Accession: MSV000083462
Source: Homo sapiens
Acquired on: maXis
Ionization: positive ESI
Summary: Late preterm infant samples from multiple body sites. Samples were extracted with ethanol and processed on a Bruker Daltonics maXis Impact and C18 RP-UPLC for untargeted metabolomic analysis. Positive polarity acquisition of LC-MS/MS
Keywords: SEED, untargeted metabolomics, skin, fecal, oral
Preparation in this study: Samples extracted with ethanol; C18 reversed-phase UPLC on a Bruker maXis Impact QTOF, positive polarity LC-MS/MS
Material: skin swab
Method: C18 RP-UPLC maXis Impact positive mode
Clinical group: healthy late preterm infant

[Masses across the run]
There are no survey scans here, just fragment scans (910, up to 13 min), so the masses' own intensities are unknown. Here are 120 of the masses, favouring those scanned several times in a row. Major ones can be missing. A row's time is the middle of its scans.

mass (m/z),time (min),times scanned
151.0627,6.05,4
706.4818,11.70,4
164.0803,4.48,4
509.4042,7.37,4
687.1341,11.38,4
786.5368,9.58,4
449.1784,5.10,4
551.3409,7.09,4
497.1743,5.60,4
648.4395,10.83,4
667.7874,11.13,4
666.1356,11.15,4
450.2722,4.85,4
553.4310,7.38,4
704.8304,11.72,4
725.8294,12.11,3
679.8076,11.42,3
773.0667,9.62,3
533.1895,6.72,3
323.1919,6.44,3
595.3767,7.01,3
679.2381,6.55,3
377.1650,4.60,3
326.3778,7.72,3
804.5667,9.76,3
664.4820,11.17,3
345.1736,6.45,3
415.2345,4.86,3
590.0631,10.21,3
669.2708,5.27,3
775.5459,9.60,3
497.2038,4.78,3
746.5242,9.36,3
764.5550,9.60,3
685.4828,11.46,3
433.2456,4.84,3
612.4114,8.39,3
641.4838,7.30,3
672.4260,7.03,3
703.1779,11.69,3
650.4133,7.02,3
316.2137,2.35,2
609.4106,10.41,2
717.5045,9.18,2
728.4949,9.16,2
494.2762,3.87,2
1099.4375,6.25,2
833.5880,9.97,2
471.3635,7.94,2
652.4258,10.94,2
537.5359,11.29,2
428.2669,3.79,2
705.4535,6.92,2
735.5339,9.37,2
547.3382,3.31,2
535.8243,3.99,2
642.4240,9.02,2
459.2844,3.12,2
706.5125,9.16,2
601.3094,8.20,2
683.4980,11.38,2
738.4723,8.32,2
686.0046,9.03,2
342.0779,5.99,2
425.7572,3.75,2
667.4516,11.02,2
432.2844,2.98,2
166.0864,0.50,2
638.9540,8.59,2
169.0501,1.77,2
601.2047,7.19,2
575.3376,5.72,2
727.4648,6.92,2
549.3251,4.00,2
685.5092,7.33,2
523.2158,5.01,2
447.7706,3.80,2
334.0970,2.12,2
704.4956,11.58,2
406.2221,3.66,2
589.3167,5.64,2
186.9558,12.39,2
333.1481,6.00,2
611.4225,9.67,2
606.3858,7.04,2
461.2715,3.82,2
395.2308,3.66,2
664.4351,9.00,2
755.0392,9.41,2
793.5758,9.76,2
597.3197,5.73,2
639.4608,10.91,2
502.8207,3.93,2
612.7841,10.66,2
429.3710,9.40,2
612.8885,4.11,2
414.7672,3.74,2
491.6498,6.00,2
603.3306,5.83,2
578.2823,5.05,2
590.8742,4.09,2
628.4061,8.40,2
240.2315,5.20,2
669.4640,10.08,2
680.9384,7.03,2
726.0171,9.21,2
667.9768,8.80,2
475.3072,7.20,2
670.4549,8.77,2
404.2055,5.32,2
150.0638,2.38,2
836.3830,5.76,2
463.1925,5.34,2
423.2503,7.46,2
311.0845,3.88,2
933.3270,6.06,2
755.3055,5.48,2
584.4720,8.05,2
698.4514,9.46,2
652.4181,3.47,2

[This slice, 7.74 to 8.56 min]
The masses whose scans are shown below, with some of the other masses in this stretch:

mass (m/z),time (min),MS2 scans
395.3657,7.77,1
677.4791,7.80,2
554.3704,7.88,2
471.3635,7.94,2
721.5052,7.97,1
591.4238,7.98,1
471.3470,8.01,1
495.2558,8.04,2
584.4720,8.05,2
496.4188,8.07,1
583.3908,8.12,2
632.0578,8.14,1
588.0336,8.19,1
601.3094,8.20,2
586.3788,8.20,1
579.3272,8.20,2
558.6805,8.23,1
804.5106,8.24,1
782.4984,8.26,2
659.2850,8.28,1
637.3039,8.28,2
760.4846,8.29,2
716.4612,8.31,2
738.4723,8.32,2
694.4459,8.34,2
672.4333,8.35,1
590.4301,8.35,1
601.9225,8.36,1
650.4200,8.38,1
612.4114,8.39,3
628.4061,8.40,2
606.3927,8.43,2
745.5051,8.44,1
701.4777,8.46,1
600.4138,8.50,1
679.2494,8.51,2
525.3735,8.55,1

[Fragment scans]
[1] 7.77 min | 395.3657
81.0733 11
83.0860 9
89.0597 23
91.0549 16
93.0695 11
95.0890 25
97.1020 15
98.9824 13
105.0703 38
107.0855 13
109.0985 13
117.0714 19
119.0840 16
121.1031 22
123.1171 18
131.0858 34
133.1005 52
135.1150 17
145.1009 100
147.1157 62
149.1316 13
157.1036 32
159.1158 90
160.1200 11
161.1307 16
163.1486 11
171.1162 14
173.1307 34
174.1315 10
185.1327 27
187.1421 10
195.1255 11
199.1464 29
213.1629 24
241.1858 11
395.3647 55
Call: Tentative composition C29H47+. Confidence 0.88.
Candidates, with the chance of each:
- Ikshusterol, CCC(CCC(C)C1CCC2C3C(O)C=C4CC(O)CCC4(C)C3CCC12C)C(C)C as [M+H-2H2O]+ 0.19
- Stigmast-4-ene-3,6-diol, CCC(CCC(C)C1CCC2C3CC(O)C4=CC(O)CCC4(C)C3CCC12C)C(C)C as [M+H-2H2O]+ 0.04
- CCC(CCC(C)C1CCC2C3C=CC4=CC=CCC4(C)C3CCC12C)C(C)C as [M+H]+ 0.04
- something else 0.73
Annotated peaks:
- 83.0860: C6H11+
- 91.0549: C7H7+
- 93.0695: C7H9+
- 97.1020: C7H13+
- 105.0703: C8H9+
- 107.0855: C8H11+
- 117.0714: C9H9+
- 119.0840: C9H11+
- 121.1031: C9H13+
- 123.1171: C9H15+
- 131.0858: C10H11+
- 133.1005: C10H13+
- 145.1009: C11H13+
- 147.1157: C11H15+
- 149.1316: C11H17+
- 159.1158: C12H15+
- 163.1486: C12H19+
- 171.1162: C13H15+
- 185.1327: C14H17+
- 199.1464: C15H19+
- 213.1629: C16H21+
- 395.3647: C29H47+ precursor

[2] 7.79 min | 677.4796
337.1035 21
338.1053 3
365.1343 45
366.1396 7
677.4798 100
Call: Tentative composition C34H70NaO11+. This ion alone may not settle the call.

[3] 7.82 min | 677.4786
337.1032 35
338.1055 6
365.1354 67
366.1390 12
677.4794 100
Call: Tentative composition C34H70NaO11+. This ion alone may not settle the call.

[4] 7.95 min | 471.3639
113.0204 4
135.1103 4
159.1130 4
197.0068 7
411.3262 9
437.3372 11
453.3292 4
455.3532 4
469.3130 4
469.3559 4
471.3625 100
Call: Tentative composition C29H47N2O3+. This scan alone may not settle the call.

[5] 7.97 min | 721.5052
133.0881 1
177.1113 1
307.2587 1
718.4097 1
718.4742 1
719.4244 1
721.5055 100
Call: Tentative composition C36H74NaO12+. This ion alone may not settle the call.

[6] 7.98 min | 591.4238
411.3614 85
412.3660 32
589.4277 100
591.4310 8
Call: Ion C35H59O7+, likely [M+H]+ of C35H58O7; structure open. Confidence 0.92.
Candidates for C35H58O7 [M+H]+, with the chance of each:
- CCC(CCC(C)C1CCC2C3C(=O)C=C4CC(OC5OC(CO)C(O)C(O)C5O)CCC4(C)C3CCC12C)C(C)C 0.47
- something else 0.53
Annotated peaks:
- 411.3614: C29H47O+
- 591.4310: C35H59O7+ precursor

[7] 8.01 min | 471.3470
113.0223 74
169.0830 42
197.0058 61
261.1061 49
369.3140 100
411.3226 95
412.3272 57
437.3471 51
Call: Tentative composition C30H47O4+. This scan alone may not settle the call. Confidence 0.73.
Annotated peaks:
- 113.0223: C5H5O3+
- 369.3140: C26H41O+
- 411.3226: C28H43O2+

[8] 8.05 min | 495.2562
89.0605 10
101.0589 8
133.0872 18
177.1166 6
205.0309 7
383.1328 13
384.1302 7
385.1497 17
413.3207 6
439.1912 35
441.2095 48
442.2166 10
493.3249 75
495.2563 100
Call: Mass differences fit C4H8 to 439.1912. By mass alone: 89.0605 C4H9O2+.

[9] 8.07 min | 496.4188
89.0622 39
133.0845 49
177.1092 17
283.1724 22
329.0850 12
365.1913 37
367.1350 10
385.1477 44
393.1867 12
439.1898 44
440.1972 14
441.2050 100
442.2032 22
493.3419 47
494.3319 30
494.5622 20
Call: Tentative composition C26H58NO7+. This scan alone may not settle the call. Much of the strong signal is not assigned to this ion.

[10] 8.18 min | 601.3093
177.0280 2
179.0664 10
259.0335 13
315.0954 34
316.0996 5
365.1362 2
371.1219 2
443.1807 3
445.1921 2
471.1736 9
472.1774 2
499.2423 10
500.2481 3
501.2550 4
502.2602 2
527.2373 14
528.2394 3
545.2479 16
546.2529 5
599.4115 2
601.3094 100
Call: Ion C28H51NaO10P+, likely [M+Na]+ of C28H51O10P; structure open. Confidence 0.85.
Annotated peaks:
- 177.0280: C4H11NaO4P+
- 179.0664: C8H12NaO3+
- 371.1219: C15H25NaO7P+
- 443.1807: C19H33NaO8P+
- 445.1921: C19H35NaO8P+
- 471.1736: C20H33NaO9P+
- 501.2550: C23H43NaO8P+
- 527.2373: C24H41NaO9P+
- 545.2479: C24H43NaO10P+
- 601.3094: C28H51NaO10P+ precursor

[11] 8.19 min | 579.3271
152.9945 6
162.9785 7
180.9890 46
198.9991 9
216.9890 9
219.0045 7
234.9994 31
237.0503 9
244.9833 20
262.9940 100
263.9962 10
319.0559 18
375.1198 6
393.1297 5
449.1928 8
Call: Elutes with scan 10, and together they fit one molecule, C28H51O10P, as [M+Na]+ there and [M+H]+ here. The ion is then C28H52O10P+.
Annotated peaks:
- 152.9945: C3H6O5P+
- 162.9785: C4H4O5P+
- 180.9890: C4H6O6P+
- 198.9991: C4H8O7P+
- 216.9890: C7H6O6P+
- 219.0045: C7H8O6P+
- 234.9994: C7H8O7P+
- 237.0503: C8H14O6P+
- 244.9833: C8H6O7P+
- 262.9940: C8H8O8P+
- 393.1297: C16H26O9P+
- 449.1928: C20H34O9P+

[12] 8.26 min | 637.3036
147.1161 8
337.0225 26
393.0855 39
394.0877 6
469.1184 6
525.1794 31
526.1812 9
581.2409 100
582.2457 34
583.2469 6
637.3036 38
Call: Tentative composition C33H51O8P2+. Confidence 0.58.
Candidates for C33H50O8P2 [M+H]+, with the chance of each:
- CC(C)(C)c1ccc(OP2(=O)OCC3(CO2)COP(=O)(Oc2ccc(C(C)(C)C)cc2C(C)(C)C)OC3)c(C(C)(C)C)c1 0.47
- something else 0.53
Annotated peaks:
- 147.1161: C11H15+
- 393.0855: C15H23O8P2+
- 469.1184: C21H27O8P2+
- 525.1794: C25H35O8P2+
- 581.2409: C29H43O8P2+
- 637.3036: C33H51O8P2+ precursor

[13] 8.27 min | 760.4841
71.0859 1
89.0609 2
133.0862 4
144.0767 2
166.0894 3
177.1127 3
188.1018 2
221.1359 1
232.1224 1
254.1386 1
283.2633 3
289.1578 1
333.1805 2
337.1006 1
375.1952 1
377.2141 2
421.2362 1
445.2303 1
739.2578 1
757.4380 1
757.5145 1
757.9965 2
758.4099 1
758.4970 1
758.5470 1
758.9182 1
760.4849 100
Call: By mass alone: 89.0609 C4H9O2+, 71.0859 C5H11+.

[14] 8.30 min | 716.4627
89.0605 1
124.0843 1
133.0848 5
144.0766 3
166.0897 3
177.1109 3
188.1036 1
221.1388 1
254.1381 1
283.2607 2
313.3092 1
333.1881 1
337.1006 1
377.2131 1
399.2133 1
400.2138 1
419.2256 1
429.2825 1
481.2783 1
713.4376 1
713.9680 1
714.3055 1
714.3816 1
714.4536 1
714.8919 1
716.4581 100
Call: Tentative composition C34H70NO12S+. Confidence 0.70.
Annotated peaks:
- 89.0605: C4H9O2+
- 133.0848: C6H13O3+
- 166.0897: C6H16NO2S+
- 177.1109: C8H17O4+
- 254.1381: C13H20NO4+
- 283.2607: C18H35O2+
- 313.3092: C20H41O2+
- 481.2783: C23H45O8S+
- 716.4581: C34H70NO12S+ precursor

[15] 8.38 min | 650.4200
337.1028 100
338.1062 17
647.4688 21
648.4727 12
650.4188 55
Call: Tentative formulas, best first: C43H56NO4+ 0.10.

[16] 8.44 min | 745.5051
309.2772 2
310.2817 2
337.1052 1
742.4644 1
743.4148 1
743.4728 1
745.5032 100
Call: Tentative composition C38H74NaO12+. This ion alone may not settle the call.

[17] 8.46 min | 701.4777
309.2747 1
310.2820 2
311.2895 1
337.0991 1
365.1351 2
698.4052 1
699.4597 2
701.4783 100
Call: Tentative composition C36H70NaO11+. This scan alone may not settle the call.

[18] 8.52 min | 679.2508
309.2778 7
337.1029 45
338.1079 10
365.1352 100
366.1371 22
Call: Tentative formulas, best first: C29H43O18+ 0.10.

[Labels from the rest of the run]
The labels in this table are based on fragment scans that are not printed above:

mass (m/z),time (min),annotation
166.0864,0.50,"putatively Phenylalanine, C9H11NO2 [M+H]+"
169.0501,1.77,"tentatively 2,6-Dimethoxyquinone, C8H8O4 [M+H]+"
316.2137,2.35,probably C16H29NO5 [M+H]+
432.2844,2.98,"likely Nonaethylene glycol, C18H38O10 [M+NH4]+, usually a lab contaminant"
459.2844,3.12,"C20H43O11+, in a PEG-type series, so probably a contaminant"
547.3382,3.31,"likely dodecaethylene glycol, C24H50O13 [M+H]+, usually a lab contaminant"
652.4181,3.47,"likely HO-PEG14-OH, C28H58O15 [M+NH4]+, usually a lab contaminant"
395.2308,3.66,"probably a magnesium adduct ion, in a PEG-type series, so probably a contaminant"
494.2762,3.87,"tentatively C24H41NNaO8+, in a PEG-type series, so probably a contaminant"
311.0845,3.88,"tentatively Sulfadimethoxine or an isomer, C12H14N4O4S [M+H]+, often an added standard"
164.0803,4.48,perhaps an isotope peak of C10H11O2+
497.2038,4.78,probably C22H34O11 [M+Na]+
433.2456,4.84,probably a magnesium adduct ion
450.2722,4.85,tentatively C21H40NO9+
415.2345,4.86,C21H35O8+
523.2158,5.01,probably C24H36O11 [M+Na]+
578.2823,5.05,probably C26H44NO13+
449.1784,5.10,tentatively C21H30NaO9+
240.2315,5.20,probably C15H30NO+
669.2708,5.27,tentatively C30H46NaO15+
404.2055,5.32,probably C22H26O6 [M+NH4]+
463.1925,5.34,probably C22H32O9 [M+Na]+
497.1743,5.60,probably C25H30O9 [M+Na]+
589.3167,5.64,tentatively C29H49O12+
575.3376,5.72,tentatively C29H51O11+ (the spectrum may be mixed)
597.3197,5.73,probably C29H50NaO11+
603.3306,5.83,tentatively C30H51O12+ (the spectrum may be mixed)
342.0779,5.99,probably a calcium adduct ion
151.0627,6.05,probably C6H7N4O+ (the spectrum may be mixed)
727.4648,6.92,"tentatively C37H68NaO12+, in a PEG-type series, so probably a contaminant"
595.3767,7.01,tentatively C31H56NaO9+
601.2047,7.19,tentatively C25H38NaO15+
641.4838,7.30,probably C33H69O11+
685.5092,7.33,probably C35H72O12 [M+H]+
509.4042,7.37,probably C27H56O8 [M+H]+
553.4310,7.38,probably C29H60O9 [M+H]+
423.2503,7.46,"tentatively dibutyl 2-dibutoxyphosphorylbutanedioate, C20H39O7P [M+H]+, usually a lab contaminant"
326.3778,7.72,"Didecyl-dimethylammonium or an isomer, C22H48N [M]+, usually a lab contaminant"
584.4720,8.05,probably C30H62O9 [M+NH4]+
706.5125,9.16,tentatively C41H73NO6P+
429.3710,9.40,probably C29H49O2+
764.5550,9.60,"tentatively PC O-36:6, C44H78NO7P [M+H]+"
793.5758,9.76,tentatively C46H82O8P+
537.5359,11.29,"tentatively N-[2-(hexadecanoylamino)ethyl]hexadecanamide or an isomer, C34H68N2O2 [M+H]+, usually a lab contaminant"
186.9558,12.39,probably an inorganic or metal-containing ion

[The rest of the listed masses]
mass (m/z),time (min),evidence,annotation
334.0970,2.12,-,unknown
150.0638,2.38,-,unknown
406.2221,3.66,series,"likely an ethoxylated polymer, one of a series 44.026 Da apart in neutral mass"
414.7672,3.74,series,"likely an ethoxylated polymer, one of a series 44.026 Da apart in neutral mass"
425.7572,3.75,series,"likely an ethoxylated polymer, one of a series 44.026 Da apart in neutral mass"
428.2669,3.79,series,"likely an ethoxylated polymer, one of a series 44.026 Da apart in neutral mass"
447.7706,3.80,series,"likely an ethoxylated polymer, one of a series 44.026 Da apart in neutral mass"
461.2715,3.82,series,"likely an ethoxylated polymer, one of a series 44.026 Da apart in neutral mass"
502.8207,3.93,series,"likely an ethoxylated polymer, one of a series 44.026 Da apart in neutral mass"
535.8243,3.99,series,"likely an ethoxylated polymer, one of a series 44.026 Da apart in neutral mass"
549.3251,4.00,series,"likely an ethoxylated polymer, one of a series 44.026 Da apart in neutral mass"
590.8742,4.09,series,"likely an ethoxylated polymer, one of a series 44.026 Da apart in neutral mass"
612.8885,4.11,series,"likely an ethoxylated polymer, one of a series 44.026 Da apart in neutral mass"
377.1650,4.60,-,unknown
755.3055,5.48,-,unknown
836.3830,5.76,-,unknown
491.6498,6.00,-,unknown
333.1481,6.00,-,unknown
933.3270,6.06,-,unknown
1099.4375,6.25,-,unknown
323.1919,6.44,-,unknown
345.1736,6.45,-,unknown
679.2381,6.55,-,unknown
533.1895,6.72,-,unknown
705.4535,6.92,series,"likely an ethoxylated polymer, one of a series 44.026 Da apart in neutral mass"
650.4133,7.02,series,"likely an ethoxylated polymer, one of a series 44.026 Da apart in neutral mass"
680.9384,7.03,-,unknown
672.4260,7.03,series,"likely an ethoxylated polymer, one of a series 44.026 Da apart in neutral mass"
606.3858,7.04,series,"likely an ethoxylated polymer, one of a series 44.026 Da apart in neutral mass"
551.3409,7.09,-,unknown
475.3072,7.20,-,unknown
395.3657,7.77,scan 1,tentatively C29H47+
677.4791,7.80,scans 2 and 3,tentatively C34H70NaO11+
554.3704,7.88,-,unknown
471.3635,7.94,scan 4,tentatively C29H47N2O3+
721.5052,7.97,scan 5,tentatively C36H74NaO12+
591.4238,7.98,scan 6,probably C35H58O7 [M+H]+
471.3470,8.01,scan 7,tentatively C30H47O4+
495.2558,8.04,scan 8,unknown
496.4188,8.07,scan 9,tentatively C26H58NO7+ (the spectrum may be mixed)
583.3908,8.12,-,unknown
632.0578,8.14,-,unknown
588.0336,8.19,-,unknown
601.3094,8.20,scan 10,probably C28H51O10P [M+Na]+
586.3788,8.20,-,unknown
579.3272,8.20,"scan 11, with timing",probably [M+H]+ of the molecule that gives 601.3094 (C28H51O10P)
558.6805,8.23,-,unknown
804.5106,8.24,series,"likely an ethoxylated polymer, one of a series 44.026 Da apart in neutral mass"
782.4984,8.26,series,"likely an ethoxylated polymer, one of a series 44.026 Da apart in neutral mass"
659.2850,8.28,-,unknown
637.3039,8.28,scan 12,tentatively C33H51O8P2+
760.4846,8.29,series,"likely an ethoxylated polymer, one of a series 44.026 Da apart in neutral mass"
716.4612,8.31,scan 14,"tentatively C34H70NO12S+, in a PEG-type series, so probably a contaminant"
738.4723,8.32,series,"likely an ethoxylated polymer, one of a series 44.026 Da apart in neutral mass"
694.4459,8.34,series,"likely an ethoxylated polymer, one of a series 44.026 Da apart in neutral mass"
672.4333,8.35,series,"likely an ethoxylated polymer, one of a series 44.026 Da apart in neutral mass"
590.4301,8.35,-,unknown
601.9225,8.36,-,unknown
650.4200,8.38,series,"likely an ethoxylated polymer, one of a series 44.026 Da apart in neutral mass"
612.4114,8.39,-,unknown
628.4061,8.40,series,"likely an ethoxylated polymer, one of a series 44.026 Da apart in neutral mass"
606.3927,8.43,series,"likely an ethoxylated polymer, one of a series 44.026 Da apart in neutral mass"
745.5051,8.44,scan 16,tentatively C38H74NaO12+
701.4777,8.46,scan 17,tentatively C36H70NaO11+
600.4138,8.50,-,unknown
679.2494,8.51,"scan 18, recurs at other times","unknown (perhaps background, or a peak's tail)"
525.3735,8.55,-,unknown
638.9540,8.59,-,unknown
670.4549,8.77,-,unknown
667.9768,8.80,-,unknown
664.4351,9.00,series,"likely an ethoxylated polymer, one of a series 44.026 Da apart in neutral mass"
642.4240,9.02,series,"likely an ethoxylated polymer, one of a series 44.026 Da apart in neutral mass"
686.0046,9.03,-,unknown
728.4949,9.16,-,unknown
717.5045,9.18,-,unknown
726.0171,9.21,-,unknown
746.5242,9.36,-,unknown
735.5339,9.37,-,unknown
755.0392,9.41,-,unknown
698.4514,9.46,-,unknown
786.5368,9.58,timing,probably [M+Na]+ of the molecule that gives 764.5550 (tentatively PC O-36:6)
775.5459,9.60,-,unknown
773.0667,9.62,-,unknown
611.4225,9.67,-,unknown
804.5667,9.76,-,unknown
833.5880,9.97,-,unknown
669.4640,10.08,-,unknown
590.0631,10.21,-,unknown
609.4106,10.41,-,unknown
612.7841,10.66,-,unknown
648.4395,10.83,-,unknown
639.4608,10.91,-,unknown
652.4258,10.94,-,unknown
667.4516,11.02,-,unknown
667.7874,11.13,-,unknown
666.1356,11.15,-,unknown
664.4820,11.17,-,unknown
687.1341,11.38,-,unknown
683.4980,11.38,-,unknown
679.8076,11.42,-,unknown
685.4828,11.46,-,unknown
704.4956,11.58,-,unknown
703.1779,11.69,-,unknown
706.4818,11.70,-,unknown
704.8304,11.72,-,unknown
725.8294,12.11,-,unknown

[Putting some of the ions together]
- At 8.20 min, 2 masses probably come from one molecule, C28H51O10P: 601.3094 [M+Na]+ and 579.3272 [M+H]+.
- At 9.60 min, 2 masses probably come from one molecule, tentatively PC O-36:6 (C44H78NO7P): 764.5550 [M+H]+ and 786.5368 [M+Na]+.